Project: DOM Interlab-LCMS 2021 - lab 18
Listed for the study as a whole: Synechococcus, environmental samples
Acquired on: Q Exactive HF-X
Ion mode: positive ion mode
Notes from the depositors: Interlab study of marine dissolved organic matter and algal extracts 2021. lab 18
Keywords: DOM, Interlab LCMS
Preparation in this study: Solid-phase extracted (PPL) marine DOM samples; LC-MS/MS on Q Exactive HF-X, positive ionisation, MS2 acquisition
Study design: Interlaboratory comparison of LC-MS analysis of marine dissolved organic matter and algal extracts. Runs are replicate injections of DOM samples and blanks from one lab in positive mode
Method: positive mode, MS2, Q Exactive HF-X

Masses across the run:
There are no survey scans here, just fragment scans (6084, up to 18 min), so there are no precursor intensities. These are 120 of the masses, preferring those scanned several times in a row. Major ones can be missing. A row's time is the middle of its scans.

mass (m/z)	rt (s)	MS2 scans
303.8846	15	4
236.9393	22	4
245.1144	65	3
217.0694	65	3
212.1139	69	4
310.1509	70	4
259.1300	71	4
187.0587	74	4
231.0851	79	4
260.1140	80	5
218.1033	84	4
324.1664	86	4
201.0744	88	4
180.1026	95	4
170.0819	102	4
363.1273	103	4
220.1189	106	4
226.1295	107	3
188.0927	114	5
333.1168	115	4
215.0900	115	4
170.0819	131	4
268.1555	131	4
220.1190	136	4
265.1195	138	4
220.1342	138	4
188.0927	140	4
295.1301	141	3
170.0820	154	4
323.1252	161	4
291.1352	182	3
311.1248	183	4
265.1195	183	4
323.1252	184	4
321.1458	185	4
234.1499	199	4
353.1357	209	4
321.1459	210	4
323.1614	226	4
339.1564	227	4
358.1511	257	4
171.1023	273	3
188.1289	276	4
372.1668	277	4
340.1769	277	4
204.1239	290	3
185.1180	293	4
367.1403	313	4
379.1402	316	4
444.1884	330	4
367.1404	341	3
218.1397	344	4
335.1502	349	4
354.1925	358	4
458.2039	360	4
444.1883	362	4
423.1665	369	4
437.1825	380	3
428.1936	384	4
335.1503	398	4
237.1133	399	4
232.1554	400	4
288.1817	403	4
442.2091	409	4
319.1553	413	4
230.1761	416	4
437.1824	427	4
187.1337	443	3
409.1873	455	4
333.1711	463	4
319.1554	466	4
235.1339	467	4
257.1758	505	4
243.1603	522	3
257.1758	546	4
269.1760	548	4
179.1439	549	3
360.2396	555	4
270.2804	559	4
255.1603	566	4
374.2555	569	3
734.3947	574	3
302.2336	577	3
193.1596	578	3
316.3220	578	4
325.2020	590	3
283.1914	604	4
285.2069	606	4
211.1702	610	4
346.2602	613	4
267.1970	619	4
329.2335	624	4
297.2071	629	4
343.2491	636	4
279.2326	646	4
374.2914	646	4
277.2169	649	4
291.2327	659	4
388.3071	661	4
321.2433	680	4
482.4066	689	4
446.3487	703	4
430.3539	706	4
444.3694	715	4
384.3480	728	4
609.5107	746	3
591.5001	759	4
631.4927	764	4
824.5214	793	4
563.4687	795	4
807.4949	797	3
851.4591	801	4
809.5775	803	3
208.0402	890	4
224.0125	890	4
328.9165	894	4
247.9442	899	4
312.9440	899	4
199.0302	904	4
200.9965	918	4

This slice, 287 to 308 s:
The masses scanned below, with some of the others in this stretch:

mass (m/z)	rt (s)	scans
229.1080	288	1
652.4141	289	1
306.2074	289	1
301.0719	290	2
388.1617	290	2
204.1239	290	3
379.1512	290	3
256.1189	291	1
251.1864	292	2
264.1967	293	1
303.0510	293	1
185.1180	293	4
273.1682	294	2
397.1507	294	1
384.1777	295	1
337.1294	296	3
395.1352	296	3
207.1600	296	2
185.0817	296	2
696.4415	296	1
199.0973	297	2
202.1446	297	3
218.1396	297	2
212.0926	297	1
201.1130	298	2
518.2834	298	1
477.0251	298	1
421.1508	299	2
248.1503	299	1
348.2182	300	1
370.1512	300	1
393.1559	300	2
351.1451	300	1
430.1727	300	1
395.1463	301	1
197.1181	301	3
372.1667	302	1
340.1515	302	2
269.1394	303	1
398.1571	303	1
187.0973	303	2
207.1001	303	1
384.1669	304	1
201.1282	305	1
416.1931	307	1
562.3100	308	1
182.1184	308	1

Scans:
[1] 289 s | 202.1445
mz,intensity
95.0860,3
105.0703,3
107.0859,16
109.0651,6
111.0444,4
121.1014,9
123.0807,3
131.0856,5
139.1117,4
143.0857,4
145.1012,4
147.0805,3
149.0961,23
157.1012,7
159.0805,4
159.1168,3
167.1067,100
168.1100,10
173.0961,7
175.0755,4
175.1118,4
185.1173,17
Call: C10H20NO3+; most likely C10H16O3 as [M+NH4]+. No structure assigned.
Peaks: 185.1173 = C10H17O3+ loss of NH3 | 167.1067 = C10H15O2+ loss of H2O + NH3 | 149.0961 = C10H13O+ loss of 2 H2O + NH3 | 139.1117 = C9H15O+ loss of CH5NO2 | 131.0856 = C10H11+ | 121.1014 = C9H13+ | 109.0651 = C7H9O+ | 107.0859 = C8H11+

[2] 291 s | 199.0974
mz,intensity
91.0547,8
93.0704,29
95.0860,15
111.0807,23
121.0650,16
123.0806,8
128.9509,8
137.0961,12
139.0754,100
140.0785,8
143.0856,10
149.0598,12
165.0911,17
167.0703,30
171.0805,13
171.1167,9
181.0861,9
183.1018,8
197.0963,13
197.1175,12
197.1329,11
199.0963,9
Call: Ion formula C10H15O4+; adduct and structure open.
Peaks: 199.0963 = C10H15O4+ precursor | 181.0861 = C10H13O3+ loss of H2O | 167.0703 = C9H11O3+ loss of CH4O | 149.0598 = C9H9O2+ | 139.0754 = C8H11O2+ loss of C2H4O2 | 137.0961 = C9H13O+ loss of CH2O3 | 123.0806 = C8H11O+ loss of C2H4O3 | 121.0650 = C8H9O+ loss of C2H6O3 | 111.0807 = C7H11O+ loss of C3H4O3 | 95.0860 = C7H11+ | 93.0704 = C7H9+ | 91.0547 = C7H7+

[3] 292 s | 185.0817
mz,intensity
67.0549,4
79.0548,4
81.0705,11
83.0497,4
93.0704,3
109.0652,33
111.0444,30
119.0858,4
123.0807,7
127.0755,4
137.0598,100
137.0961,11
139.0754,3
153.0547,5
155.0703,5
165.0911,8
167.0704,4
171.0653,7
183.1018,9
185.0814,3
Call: C9H13O4+; most likely C9H12O4 as [M+H]+. No structure assigned.
Peaks: 185.0814 = C9H13O4+ precursor | 171.0653 = C8H11O4+ loss of CH2 | 155.0703 = C8H11O3+ loss of CH2O | 153.0547 = C8H9O3+ loss of CH4O | 137.0598 = C8H9O2+ loss of CH4O2 | 123.0807 = C8H11O+ loss of CH2O3 | 111.0444 = C6H7O2+ loss of C3H6O2 | 109.0652 = C7H9O+ loss of C2H4O3 | 83.0497 = C5H7O+ | 81.0705 = C6H9+ | 79.0548 = C6H7+

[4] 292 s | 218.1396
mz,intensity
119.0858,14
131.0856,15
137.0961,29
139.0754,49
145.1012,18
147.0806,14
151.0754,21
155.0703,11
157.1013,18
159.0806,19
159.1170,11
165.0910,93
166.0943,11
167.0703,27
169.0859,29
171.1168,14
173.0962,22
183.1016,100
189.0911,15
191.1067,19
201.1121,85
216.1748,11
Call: Ion formula C10H20NO4+; adduct and structure open.
Peaks: 201.1121 = C10H17O4+ loss of NH3 | 183.1016 = C10H15O3+ loss of H2O + NH3 | 169.0859 = C9H13O3+ | 165.0910 = C10H13O2+ loss of 2 H2O + NH3 | 155.0703 = C8H11O3+ | 151.0754 = C9H11O2+ | 147.0806 = C10H11O+ | 139.0754 = C8H11O2+ | 137.0961 = C9H13O+ | 119.0858 = C9H11+

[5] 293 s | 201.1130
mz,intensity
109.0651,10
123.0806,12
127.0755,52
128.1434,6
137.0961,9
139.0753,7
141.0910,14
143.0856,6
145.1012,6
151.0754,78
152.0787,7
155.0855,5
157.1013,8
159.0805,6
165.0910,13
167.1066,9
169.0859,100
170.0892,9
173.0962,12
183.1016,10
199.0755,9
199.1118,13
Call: Ion formula C10H17O4+; adduct and structure open.
Peaks: 183.1016 = C10H15O3+ loss of H2O | 169.0859 = C9H13O3+ loss of CH4O | 165.0910 = C10H13O2+ loss of 2 H2O | 151.0754 = C9H11O2+ | 141.0910 = C8H13O2+ loss of C2H4O2 | 139.0753 = C8H11O2+ loss of C2H6O2 | 137.0961 = C9H13O+ loss of CH2O2 + H2O | 127.0755 = C7H11O2+ loss of C3H6O2 | 123.0806 = C8H11O+ loss of C2H6O3 | 109.0651 = C7H9O+ loss of C3H8O3

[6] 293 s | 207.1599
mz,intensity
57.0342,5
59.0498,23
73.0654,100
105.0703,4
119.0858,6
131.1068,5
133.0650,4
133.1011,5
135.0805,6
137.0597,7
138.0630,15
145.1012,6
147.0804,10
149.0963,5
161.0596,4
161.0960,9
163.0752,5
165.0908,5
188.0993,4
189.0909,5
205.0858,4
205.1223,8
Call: C10H23O4+; most likely C10H22O4 as [M+H]+. No structure assigned.
Peaks: 131.1068 = C7H15O2+ loss of C3H8O2 | 119.0858 = C9H11+ | 105.0703 = C8H9+ | 73.0654 = C4H9O+ | 59.0498 = C3H7O+ | 57.0342 = C3H5O+
Ranked candidates for C10H22O4 [M+H]+: 0.13 COCC(C)OCC(C)OCC(C)O | 0.87 something else

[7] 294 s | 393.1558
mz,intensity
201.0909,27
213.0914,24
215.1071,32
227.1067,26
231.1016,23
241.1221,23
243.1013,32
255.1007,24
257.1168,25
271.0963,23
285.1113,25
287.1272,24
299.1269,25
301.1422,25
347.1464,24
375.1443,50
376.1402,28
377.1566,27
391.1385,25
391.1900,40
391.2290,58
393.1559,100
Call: Best ion formula, uncertain: C20H25O8+.
Peaks: 393.1559 = C20H25O8+ precursor | 375.1443 = C20H23O7+ loss of H2O | 287.1272 = C17H19O4+ | 271.0963 = C16H15O4+ | 257.1168 = C16H17O3+ | 243.1013 = C15H15O3+ | 241.1221 = C16H17O2+ | 231.1016 = C14H15O3+ | 227.1067 = C15H15O2+ | 215.1071 = C14H15O2+ | 213.0914 = C14H13O2+ | 201.0909 = C13H13O2+

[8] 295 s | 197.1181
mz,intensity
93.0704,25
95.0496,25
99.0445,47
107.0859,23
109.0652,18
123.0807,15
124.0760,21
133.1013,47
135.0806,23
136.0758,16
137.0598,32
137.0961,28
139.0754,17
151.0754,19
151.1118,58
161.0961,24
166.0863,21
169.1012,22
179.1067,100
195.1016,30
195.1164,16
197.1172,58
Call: Ion formula C11H17O3+; adduct and structure open.
Peaks: 197.1172 = C11H17O3+ precursor | 179.1067 = C11H15O2+ loss of H2O | 161.0961 = C11H13O+ loss of 2 H2O | 151.1118 = C10H15O+ loss of CH2O2 | 151.0754 = C9H11O2+ loss of C2H6O | 139.0754 = C8H11O2+ loss of C3H6O | 137.0961 = C9H13O+ loss of C2H4O2 | 137.0598 = C8H9O2+ loss of C3H8O | 135.0806 = C9H11O+ loss of C2H6O2 | 133.1013 = C10H13+ loss of CH2O2 + H2O | 123.0807 = C8H11O+ loss of C3H6O2 | 109.0652 = C7H9O+ loss of C4H8O2 | 107.0859 = C8H11+ loss of C3H6O3 | 99.0445 = C5H7O2+ loss of C6H10O | 95.0496 = C6H7O+ | 93.0704 = C7H9+

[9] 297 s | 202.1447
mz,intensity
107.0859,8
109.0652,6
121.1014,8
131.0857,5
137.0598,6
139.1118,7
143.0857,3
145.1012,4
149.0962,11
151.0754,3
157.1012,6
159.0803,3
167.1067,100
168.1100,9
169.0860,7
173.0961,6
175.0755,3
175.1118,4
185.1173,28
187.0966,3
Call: C10H20NO3+; most likely C10H16O3 as [M+NH4]+. No structure assigned.
Peaks: 185.1173 = C10H17O3+ loss of NH3 | 167.1067 = C10H15O2+ loss of H2O + NH3 | 149.0962 = C10H13O+ loss of 2 H2O + NH3 | 139.1118 = C9H15O+ loss of CH5NO2 | 131.0857 = C10H11+ | 121.1014 = C9H13+ | 109.0652 = C7H9O+ | 107.0859 = C8H11+

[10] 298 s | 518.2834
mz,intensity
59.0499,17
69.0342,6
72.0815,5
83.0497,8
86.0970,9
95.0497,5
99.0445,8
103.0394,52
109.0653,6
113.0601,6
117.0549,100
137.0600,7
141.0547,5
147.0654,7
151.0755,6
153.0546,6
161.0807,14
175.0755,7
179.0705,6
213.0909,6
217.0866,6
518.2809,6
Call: Tentatively COC(=O)COCCOCCOCCOCCOCCOCCOCCOCCOCC(=O)O (C21H40O13, [M+NH4]+). Likely class: Carboxylic acids and derivatives. This scan alone may not settle the call.
Peaks: 518.2809 = C21H44NO13+ precursor | 217.0866 = C13H13O3+ | 213.0909 = C14H13O2+ | 179.0705 = C10H11O3+ | 175.0755 = C11H11O2+ | 161.0807 = C7H13O4+ | 153.0546 = C8H9O3+ | 151.0755 = C9H11O2+ | 147.0654 = C6H11O4+ | 141.0547 = C7H9O3+ | 137.0600 = C8H9O2+ | 117.0549 = C5H9O3+ | 113.0601 = C6H9O2+ | 109.0653 = C7H9O+ | 103.0394 = C4H7O3+ | 99.0445 = C5H7O2+ | 95.0497 = C6H7O+ | 83.0497 = C5H7O+ | 69.0342 = C4H5O+ | 59.0499 = C3H7O+
Ranked candidates for C21H40O13 [M+NH4]+: 0.54 COC(=O)COCCOCCOCCOCCOCCOCCOCCOCCOCC(=O)O | 0.46 something else

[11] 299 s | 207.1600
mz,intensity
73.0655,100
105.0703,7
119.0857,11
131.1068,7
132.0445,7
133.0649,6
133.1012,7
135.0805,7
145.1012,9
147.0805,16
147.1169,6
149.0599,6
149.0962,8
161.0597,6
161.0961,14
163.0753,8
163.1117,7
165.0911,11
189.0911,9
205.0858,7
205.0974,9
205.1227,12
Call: C10H23O4+; most likely C10H22O4 as [M+H]+. No structure assigned. Likely class: Organooxygen compounds.
Peaks: 131.1068 = C7H15O2+ loss of C3H8O2 | 119.0857 = C9H11+ | 105.0703 = C8H9+ | 73.0655 = C4H9O+
Ranked candidates for C10H22O4 [M+H]+: 0.22 COCC(C)OCC(C)OCC(C)O | 0.03 2-[2-(2-methoxypropoxy)propoxy]propan-1-ol, COC(C)COC(C)COC(C)CO | 0.75 something else

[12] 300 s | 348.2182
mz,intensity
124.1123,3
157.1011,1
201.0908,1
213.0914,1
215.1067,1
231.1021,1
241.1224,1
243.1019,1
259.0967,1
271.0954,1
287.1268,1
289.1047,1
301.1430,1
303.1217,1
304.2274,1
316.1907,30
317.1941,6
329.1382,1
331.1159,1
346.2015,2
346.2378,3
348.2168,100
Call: C20H30NO4+; most likely C20H29NO4 as [M+H]+. No structure assigned.
Peaks: 348.2168 = C20H30NO4+ precursor | 316.1907 = C19H26NO3+ loss of CH4O | 215.1067 = C14H15O2+ | 124.1123 = C8H14N+

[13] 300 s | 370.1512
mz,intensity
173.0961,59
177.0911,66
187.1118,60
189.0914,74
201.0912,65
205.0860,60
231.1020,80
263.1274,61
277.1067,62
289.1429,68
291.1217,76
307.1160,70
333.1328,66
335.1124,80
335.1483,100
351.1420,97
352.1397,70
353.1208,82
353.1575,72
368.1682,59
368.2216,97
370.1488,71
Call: Best ion formula, uncertain: C17H24NO8+.
Peaks: 370.1488 = C17H24NO8+ precursor | 352.1397 = C17H22NO7+ loss of H2O | 335.1124 = C17H19O7+ loss of H2O + NH3 | 277.1067 = C15H17O5+ loss of C2H7NO3 | 263.1274 = C15H19O4+ | 231.1020 = C14H15O3+ | 205.0860 = C12H13O3+ | 201.0912 = C13H13O2+ | 189.0914 = C12H13O2+ | 187.1118 = C13H15O+ | 177.0911 = C11H13O2+ | 173.0961 = C12H13O+

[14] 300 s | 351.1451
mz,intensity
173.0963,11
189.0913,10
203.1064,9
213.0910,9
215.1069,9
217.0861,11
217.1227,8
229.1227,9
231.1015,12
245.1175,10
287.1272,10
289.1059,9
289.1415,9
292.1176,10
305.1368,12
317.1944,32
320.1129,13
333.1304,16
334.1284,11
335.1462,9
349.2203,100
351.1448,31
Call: Best ion formula, uncertain: C18H23O7+.

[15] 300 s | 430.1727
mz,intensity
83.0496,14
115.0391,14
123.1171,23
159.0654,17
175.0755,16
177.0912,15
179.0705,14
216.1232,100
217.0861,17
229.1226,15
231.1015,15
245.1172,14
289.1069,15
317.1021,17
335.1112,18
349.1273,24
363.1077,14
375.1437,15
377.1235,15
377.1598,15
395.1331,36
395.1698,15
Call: Best ion formula, uncertain: C19H28NO10+.
Peaks: 395.1331 = C19H23O9+ loss of H2O + NH3 | 377.1235 = C19H21O8+ loss of 2 H2O + NH3 | 363.1077 = C18H19O8+ | 317.1021 = C17H17O6+ | 289.1069 = C16H17O5+ | 245.1172 = C15H17O3+ | 231.1015 = C14H15O3+ | 229.1226 = C15H17O2+ | 217.0861 = C13H13O3+ | 216.1232 = C10H18NO4+ | 179.0705 = C10H11O3+ | 177.0912 = C11H13O2+ | 175.0755 = C11H11O2+ | 159.0654 = C7H11O4+ | 123.1171 = C9H15+ | 115.0391 = C5H7O3+ | 83.0496 = C5H7O+

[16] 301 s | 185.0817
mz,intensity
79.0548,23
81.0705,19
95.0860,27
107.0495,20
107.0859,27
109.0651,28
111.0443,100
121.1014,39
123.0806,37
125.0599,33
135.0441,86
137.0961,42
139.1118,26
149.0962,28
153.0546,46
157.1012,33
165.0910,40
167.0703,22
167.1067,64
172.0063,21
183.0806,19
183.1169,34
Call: Ion formula C9H13O4+; adduct and structure open.
Peaks: 167.0703 = C9H11O3+ loss of H2O | 153.0546 = C8H9O3+ loss of CH4O | 135.0441 = C8H7O2+ | 125.0599 = C7H9O2+ loss of C2H4O2 | 123.0806 = C8H11O+ loss of CH2O3 | 111.0443 = C6H7O2+ loss of C3H6O2 | 109.0651 = C7H9O+ loss of C2H4O3 | 107.0859 = C8H11+ loss of CH2O4 | 107.0495 = C7H7O+ loss of C2H6O3 | 95.0860 = C7H11+ loss of C2H2O4 | 81.0705 = C6H9+ | 79.0548 = C6H7+

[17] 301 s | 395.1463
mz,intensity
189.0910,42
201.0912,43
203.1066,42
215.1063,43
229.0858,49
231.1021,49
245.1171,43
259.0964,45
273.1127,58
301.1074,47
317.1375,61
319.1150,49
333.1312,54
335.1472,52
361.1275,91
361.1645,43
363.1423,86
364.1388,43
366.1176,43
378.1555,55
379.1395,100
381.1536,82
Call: Reads as metal adduct ion.

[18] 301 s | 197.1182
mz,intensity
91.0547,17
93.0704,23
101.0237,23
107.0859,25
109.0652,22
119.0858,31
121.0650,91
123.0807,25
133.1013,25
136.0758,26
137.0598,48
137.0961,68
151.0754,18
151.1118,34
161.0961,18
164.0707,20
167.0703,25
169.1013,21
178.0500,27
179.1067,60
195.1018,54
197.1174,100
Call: Ion formula C11H17O3+; adduct and structure open. This scan alone may not settle the call.
Peaks: 197.1174 = C11H17O3+ precursor | 179.1067 = C11H15O2+ loss of H2O | 167.0703 = C9H11O3+ loss of C2H6 | 161.0961 = C11H13O+ loss of 2 H2O | 151.1118 = C10H15O+ loss of CH2O2 | 151.0754 = C9H11O2+ loss of C2H6O | 137.0961 = C9H13O+ loss of C2H4O2 | 137.0598 = C8H9O2+ loss of C3H8O | 133.1013 = C10H13+ loss of CH2O2 + H2O | 123.0807 = C8H11O+ loss of C3H6O2 | 121.0650 = C8H9O+ loss of C3H8O2 | 119.0858 = C9H11+ loss of C2H6O3 | 109.0652 = C7H9O+ loss of C4H8O2 | 107.0859 = C8H11+ loss of C3H6O3 | 101.0237 = C4H5O3+ loss of C7H12 | 93.0704 = C7H9+ | 91.0547 = C7H7+

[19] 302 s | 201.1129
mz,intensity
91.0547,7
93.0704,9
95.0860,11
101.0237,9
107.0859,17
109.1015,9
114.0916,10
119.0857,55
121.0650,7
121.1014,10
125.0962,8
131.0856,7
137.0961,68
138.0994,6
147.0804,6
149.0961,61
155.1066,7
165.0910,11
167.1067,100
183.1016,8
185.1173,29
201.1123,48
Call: Ion formula C10H17O4+; adduct and structure open.

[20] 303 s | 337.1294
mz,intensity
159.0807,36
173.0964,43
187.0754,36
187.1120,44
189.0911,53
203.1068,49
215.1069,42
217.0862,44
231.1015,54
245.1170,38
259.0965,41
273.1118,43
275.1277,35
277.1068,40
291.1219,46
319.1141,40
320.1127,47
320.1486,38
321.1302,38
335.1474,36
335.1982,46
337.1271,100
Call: C17H21O7+; most likely C17H20O7 as [M+H]+. No structure assigned.
Peaks: 337.1271 = C17H21O7+ precursor | 277.1068 = C15H17O5+ loss of C2H4O2 | 275.1277 = C16H19O4+ loss of CH2O3 | 273.1118 = C16H17O4+ loss of CH2O2 + H2O | 259.0965 = C15H15O4+ loss of C2H6O3 | 245.1170 = C15H17O3+ loss of C2H4O4 | 231.1015 = C14H15O3+ | 217.0862 = C13H13O3+ | 215.1069 = C14H15O2+ | 203.1068 = C13H15O2+ | 189.0911 = C12H13O2+ | 187.1120 = C13H15O+ | 187.0754 = C12H11O2+ | 173.0964 = C12H13O+ | 159.0807 = C11H11O+

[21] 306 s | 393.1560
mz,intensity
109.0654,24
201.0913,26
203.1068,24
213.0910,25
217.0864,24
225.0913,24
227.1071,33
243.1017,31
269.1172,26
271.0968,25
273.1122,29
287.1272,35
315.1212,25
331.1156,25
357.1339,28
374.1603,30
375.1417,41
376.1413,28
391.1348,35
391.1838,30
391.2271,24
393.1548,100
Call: Best ion formula, uncertain: C20H25O8+.
Peaks: 393.1548 = C20H25O8+ precursor | 357.1339 = C20H21O6+ loss of 2 H2O | 287.1272 = C17H19O4+ | 273.1122 = C16H17O4+ | 271.0968 = C16H15O4+ | 269.1172 = C17H17O3+ | 243.1017 = C15H15O3+ | 227.1071 = C15H15O2+ | 225.0913 = C15H13O2+ | 217.0864 = C13H13O3+ | 213.0910 = C14H13O2+ | 203.1068 = C13H15O2+ | 201.0913 = C13H13O2+ | 109.0654 = C7H9O+

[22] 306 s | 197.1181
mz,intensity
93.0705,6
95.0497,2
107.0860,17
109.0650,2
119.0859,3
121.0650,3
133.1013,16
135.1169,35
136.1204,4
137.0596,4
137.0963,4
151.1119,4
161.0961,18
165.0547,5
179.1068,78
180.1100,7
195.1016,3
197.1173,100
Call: Neutral formula C11H16O3 ([M+H]+); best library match Loliolide, SMILES CC1(C)CC(O)CC2(C)OC(=O)C=C12. Class: Organoheterocyclic compounds > Benzofurans.
Peaks: 197.1173 = C11H17O3+ precursor | 179.1068 = C11H15O2+ loss of H2O | 161.0961 = C11H13O+ loss of 2 H2O | 151.1119 = C10H15O+ loss of CH2O2 | 137.0963 = C9H13O+ loss of C2H4O2 | 137.0596 = C8H9O2+ loss of C3H8O | 135.1169 = C10H15+ loss of CH2O3 | 133.1013 = C10H13+ loss of CH2O2 + H2O | 121.0650 = C8H9O+ loss of C3H8O2 | 119.0859 = C9H11+ loss of C2H6O3 | 109.0650 = C7H9O+ loss of C4H8O2 | 107.0860 = C8H11+ loss of C3H6O3 | 95.0497 = C6H7O+ | 93.0705 = C7H9+

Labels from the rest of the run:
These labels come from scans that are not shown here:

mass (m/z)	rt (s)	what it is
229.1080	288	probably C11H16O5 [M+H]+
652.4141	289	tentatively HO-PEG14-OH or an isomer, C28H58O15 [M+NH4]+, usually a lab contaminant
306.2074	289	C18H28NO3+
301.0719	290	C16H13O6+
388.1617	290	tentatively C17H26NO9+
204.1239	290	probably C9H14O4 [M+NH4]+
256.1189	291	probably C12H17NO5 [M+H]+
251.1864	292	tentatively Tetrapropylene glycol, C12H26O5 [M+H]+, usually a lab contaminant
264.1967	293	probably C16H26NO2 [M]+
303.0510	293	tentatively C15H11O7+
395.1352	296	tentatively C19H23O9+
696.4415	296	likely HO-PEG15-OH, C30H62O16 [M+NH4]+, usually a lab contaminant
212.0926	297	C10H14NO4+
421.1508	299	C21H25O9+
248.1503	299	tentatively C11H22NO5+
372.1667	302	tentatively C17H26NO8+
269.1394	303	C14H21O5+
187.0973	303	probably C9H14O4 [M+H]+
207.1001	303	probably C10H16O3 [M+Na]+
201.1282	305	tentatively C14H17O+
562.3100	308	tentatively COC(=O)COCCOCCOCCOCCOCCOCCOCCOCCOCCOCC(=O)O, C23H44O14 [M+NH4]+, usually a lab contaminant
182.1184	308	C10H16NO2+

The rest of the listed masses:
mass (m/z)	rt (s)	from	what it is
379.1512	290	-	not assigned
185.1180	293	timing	probably [M+H]+ of the molecule that gives 202.1446 (C10H16O3)
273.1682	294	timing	probably [M+Na]+ of the molecule that gives 251.1864 (tentatively Tetrapropylene glycol), usually a lab contaminant
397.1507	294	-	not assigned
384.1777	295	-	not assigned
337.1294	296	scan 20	probably C17H20O7 [M+H]+
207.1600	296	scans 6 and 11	probably C10H22O4 [M+H]+
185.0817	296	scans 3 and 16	probably C9H12O4 [M+H]+
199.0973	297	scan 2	C10H15O4+
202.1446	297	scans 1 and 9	probably C10H16O3 [M+NH4]+
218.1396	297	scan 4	C10H20NO4+
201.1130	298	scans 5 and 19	C10H17O4+
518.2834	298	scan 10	tentatively COC(=O)COCCOCCOCCOCCOCCOCCOCCOCCOCC(=O)O, C21H40O13 [M+NH4]+, usually a lab contaminant
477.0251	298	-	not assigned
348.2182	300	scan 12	probably C20H29NO4 [M+H]+
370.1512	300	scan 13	tentatively C17H24NO8+
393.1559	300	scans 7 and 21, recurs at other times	tentatively C20H25O8+ (perhaps background, or a peak's tail)
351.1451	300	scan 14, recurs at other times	tentatively C18H23O7+ (perhaps background, or a peak's tail)
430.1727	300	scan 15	tentatively C19H28NO10+
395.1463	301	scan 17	probably a metal adduct ion
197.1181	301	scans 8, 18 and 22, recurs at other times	putatively Loliolide, C11H16O3 [M+H]+ (perhaps background, or a peak's tail)
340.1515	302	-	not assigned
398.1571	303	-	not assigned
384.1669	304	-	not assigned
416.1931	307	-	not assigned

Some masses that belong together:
- At 292 s, 2 masses probably come from one molecule, tentatively Tetrapropylene glycol (C12H26O5), usually a lab contaminant: 251.1864 [M+H]+ and 273.1682 [M+Na]+.
- At 297 s, 2 masses probably come from one molecule, C10H16O3: 202.1446 [M+NH4]+ and 185.1180 [M+H]+.